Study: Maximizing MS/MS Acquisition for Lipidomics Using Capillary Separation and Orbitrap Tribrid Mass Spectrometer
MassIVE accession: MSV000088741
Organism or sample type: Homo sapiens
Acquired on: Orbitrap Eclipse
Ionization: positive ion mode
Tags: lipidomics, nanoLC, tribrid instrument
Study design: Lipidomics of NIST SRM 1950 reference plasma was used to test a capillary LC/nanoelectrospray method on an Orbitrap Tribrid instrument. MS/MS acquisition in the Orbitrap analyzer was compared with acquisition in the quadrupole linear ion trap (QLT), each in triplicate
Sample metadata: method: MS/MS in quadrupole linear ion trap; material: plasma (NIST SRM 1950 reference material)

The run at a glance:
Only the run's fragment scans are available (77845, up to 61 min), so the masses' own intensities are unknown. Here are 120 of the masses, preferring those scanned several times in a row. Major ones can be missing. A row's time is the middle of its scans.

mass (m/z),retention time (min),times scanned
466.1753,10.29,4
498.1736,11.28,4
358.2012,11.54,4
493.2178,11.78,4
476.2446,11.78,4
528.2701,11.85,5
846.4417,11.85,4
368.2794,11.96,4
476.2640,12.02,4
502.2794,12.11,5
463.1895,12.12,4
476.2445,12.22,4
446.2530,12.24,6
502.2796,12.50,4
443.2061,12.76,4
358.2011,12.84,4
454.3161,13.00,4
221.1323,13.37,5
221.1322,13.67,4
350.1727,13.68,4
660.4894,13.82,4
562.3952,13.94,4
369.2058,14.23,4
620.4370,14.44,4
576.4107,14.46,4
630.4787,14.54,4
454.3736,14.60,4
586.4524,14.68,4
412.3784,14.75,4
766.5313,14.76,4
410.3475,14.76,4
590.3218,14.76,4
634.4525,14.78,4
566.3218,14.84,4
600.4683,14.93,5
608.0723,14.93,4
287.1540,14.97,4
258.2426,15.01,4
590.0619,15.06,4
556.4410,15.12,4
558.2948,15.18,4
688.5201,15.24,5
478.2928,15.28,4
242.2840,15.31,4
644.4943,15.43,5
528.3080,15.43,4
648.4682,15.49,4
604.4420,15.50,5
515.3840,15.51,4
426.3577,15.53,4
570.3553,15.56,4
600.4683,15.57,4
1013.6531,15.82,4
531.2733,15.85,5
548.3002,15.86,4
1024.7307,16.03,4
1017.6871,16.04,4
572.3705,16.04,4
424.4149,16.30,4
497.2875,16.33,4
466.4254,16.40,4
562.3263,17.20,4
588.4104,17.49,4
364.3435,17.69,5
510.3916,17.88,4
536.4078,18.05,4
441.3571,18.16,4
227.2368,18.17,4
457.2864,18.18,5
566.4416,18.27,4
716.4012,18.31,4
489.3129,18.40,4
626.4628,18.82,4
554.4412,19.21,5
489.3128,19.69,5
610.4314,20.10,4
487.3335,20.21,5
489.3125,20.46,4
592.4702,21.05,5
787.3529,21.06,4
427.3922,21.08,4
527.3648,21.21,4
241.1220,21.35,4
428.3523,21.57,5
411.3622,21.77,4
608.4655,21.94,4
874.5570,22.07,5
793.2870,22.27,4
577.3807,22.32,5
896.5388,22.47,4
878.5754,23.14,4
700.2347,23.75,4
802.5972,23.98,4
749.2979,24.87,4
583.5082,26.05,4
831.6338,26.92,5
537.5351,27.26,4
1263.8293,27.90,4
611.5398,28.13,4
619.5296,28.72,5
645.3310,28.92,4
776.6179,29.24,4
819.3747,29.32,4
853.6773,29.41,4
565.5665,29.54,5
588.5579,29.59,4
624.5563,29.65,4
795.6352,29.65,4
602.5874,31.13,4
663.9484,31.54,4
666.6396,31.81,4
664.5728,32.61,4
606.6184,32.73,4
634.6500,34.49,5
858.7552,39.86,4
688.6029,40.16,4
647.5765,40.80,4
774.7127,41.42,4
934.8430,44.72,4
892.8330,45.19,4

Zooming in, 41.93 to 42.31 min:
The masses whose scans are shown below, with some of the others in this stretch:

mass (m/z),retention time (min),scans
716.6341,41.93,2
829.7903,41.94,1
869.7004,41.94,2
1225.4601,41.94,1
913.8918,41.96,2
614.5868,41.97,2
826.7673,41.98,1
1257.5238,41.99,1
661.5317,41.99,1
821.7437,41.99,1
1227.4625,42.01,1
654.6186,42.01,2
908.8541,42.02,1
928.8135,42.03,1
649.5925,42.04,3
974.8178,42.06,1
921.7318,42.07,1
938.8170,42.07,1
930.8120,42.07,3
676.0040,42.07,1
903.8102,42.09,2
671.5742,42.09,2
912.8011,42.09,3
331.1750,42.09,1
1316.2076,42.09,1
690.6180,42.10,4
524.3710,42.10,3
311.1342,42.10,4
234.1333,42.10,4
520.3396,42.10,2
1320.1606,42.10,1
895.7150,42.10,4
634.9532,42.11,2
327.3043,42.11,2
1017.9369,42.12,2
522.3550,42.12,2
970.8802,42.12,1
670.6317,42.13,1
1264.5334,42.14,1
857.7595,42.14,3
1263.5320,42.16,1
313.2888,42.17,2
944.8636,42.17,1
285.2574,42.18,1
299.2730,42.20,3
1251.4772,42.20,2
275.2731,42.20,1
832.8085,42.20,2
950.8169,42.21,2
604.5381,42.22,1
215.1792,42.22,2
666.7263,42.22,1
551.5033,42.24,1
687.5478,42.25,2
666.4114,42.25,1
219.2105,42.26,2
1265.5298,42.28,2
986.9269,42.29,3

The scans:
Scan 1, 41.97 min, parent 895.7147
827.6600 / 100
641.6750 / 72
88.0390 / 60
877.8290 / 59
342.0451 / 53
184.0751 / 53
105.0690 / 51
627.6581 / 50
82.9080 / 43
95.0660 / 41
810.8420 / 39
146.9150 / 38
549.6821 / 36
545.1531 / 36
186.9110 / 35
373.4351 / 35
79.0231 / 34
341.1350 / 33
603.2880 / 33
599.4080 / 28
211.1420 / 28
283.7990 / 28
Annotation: Unknown.

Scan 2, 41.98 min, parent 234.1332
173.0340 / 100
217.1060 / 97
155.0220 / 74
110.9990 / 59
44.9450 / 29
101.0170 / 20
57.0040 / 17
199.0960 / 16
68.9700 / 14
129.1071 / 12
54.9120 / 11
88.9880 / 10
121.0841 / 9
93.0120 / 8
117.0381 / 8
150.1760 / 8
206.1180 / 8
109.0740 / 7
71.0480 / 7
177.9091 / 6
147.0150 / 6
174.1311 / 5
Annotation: Losses from the precursor: NH3 to 217.1060, H2O + NH3 to 199.0960.

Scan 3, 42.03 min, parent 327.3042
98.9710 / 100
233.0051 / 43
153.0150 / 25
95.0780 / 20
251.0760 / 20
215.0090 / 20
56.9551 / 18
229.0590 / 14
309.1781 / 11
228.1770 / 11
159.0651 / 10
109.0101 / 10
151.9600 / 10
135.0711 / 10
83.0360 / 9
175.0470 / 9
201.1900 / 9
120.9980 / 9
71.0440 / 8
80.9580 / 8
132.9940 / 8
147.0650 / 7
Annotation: No confident match or formula.

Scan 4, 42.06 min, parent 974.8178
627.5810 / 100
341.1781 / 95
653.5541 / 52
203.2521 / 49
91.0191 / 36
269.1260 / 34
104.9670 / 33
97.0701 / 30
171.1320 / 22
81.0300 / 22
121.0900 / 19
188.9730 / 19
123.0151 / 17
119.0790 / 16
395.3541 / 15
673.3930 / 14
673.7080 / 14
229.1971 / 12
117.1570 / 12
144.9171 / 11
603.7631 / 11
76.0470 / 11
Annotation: Ion formula C63H108NO6+; adduct and structure open.

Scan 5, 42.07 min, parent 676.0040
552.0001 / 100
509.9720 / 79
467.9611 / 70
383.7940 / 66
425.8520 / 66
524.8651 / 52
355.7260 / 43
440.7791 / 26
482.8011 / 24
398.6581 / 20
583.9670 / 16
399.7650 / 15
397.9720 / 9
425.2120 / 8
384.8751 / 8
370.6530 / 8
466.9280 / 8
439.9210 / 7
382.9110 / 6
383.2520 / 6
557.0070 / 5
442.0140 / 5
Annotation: Reads as inorganic or metal-containing ion.

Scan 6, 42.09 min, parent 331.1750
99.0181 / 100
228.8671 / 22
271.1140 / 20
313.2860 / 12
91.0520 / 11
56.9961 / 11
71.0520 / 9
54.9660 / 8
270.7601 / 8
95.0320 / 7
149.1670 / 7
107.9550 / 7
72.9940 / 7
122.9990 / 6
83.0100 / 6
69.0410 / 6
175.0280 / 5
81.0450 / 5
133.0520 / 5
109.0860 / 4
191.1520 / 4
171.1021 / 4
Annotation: Unassigned.

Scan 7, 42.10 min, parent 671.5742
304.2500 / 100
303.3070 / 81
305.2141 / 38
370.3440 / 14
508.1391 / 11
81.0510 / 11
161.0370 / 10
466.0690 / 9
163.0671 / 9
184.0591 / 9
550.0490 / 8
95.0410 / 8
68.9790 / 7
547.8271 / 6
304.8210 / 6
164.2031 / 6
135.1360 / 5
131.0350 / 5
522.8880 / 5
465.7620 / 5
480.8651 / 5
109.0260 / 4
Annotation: Ion formula C45H76NaO2+; adduct and structure open. This scan alone may not settle the call. Some main peaks are unassigned, so the spectrum may be mixed.

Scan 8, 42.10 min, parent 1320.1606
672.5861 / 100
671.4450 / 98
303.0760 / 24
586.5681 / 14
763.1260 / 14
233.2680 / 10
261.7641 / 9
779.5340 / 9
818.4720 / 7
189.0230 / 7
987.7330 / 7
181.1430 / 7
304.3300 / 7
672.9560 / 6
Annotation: Ion formula probably C90H152NaO4+. Another ion of the same compound would help confirm this. Some main peaks are unassigned, so the spectrum may be mixed.

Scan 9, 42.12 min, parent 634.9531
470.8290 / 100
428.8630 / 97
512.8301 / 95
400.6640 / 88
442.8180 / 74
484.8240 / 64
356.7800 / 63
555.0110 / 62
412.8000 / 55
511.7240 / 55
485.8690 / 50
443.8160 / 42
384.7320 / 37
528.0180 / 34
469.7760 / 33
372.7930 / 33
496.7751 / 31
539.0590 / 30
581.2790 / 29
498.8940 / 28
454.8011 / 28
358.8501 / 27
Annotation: Reads as inorganic or metal-containing ion.

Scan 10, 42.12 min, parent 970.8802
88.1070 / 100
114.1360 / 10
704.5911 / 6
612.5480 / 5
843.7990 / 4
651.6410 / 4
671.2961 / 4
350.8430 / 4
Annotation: Ion formula C62H116NO6+; adduct and structure open. Some main peaks are unassigned, so the spectrum may be mixed.

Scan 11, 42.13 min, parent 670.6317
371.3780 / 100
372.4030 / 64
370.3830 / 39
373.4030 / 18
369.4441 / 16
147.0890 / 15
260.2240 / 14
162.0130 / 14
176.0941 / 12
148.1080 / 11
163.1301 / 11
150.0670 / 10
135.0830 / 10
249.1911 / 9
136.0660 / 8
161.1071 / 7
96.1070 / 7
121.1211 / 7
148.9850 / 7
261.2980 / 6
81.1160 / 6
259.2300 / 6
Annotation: No confident match or formula.

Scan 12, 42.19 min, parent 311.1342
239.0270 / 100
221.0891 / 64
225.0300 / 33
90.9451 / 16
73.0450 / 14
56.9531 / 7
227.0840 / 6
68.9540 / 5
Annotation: Reads as siloxane background ion. This scan alone may not settle the call.

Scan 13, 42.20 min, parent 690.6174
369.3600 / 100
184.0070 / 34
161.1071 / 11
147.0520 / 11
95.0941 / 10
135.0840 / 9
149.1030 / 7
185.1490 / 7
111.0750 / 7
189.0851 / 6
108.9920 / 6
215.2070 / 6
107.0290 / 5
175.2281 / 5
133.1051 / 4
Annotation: Ion formula probably C47H80NO2+. This scan alone may not settle the call.

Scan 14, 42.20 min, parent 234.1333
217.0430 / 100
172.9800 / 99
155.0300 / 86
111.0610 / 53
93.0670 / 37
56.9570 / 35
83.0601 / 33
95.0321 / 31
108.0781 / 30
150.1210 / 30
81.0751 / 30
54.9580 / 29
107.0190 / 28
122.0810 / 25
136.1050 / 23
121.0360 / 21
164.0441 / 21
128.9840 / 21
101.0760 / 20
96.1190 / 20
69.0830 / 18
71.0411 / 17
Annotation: Not annotated.

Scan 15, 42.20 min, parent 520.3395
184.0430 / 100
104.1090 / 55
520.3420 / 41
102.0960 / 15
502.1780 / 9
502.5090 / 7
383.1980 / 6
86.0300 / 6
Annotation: Ion formula probably C26H51NO7P+. Class: Glycerophospholipids.

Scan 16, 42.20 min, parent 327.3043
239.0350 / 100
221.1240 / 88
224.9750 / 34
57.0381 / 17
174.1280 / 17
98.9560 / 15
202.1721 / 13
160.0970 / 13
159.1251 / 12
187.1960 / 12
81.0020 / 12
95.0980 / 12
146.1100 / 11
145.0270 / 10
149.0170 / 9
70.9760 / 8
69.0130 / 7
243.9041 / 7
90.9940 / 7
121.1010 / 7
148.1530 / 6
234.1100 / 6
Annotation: No confident match or formula.

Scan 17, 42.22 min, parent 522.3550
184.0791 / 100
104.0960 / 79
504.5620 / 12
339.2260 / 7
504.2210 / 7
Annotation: Ion formula probably C26H53NO7P+. This scan alone may not settle the call. Some main peaks are unassigned, so the spectrum may be mixed.

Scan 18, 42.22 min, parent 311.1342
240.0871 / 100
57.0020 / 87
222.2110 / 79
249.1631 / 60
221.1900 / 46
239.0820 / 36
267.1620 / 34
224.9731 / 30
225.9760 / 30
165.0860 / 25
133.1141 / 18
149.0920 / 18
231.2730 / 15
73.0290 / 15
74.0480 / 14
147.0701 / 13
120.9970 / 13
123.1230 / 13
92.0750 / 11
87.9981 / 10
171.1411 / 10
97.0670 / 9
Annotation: Reads as siloxane background ion. This scan alone may not settle the call.

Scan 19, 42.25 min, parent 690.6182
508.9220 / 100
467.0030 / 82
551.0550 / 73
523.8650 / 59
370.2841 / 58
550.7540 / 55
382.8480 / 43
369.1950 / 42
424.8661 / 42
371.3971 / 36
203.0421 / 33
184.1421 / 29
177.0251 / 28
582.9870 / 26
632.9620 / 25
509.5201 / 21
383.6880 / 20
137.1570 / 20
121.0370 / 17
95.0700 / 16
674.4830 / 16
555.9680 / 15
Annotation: Ion formula C47H80NO2+; adduct and structure open. This scan alone may not settle the call. Some main peaks are unassigned, so the spectrum may be mixed.

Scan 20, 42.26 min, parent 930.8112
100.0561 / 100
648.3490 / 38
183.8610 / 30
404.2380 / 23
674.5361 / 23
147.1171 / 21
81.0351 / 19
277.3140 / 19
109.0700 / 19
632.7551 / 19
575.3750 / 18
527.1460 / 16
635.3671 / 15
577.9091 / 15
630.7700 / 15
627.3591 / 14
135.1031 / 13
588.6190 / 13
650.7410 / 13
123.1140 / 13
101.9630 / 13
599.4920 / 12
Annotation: Ion formula probably C58H108NO7+. Another ion of the same compound would help confirm this.

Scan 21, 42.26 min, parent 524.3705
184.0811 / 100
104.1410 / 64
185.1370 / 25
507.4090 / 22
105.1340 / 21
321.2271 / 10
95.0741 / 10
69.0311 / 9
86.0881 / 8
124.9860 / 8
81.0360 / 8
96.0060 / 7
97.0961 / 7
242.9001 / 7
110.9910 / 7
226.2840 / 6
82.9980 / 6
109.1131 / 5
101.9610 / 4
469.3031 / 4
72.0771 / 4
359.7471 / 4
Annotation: Ion formula probably C26H55NO7P+. Some main peaks are unassigned, so the spectrum may be mixed.

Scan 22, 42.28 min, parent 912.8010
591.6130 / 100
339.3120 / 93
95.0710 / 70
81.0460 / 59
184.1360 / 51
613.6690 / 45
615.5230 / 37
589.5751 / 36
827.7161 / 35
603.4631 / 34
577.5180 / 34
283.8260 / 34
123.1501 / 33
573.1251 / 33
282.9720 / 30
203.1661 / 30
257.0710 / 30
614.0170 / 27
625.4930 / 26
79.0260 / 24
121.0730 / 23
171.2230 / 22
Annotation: Ion formula probably C58H106NO6+.

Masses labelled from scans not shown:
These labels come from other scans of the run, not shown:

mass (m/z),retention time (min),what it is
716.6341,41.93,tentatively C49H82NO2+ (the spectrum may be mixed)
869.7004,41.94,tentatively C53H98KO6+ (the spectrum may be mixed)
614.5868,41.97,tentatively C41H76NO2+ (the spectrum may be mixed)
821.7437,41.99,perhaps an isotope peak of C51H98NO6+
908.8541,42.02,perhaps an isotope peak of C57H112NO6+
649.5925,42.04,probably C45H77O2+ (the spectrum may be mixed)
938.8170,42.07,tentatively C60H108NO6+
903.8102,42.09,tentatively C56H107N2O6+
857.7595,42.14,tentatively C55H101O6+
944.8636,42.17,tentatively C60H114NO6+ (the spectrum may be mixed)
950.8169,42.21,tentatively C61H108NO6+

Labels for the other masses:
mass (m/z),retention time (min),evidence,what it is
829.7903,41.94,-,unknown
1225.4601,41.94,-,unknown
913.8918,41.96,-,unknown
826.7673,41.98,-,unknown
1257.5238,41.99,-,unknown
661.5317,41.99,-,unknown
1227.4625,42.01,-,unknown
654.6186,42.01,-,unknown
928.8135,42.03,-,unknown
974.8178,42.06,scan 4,probably C63H108NO6+
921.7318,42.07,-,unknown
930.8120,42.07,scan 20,tentatively C58H108NO7+
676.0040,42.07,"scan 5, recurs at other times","probably an inorganic or metal-containing ion (perhaps background, or a peak's tail)"
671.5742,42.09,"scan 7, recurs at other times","probably C45H76NaO2+ (the spectrum may be mixed) (perhaps background, or a peak's tail)"
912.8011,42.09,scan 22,tentatively C58H106NO6+
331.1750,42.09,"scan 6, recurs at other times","unknown (perhaps background, or a peak's tail)"
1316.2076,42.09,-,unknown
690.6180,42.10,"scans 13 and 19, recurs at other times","tentatively C47H80NO2+ (perhaps background, or a peak's tail)"
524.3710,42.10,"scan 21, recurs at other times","tentatively C26H55NO7P+ (the spectrum may be mixed) (perhaps background, or a peak's tail)"
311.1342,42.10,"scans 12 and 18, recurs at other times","probably a siloxane background ion (perhaps background, or a peak's tail)"
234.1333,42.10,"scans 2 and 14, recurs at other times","unknown (perhaps background, or a peak's tail)"
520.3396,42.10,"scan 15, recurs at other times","tentatively C26H51NO7P+ (perhaps background, or a peak's tail)"
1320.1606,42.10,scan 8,tentatively C90H152NaO4+ (the spectrum may be mixed)
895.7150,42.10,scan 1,unknown
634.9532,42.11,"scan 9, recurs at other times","probably an inorganic or metal-containing ion (perhaps background, or a peak's tail)"
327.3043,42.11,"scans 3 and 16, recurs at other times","unknown (perhaps background, or a peak's tail)"
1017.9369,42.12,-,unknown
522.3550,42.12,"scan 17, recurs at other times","tentatively C26H53NO7P+ (the spectrum may be mixed) (perhaps background, or a peak's tail)"
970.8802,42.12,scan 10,probably C62H116NO6+ (the spectrum may be mixed)
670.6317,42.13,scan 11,unknown
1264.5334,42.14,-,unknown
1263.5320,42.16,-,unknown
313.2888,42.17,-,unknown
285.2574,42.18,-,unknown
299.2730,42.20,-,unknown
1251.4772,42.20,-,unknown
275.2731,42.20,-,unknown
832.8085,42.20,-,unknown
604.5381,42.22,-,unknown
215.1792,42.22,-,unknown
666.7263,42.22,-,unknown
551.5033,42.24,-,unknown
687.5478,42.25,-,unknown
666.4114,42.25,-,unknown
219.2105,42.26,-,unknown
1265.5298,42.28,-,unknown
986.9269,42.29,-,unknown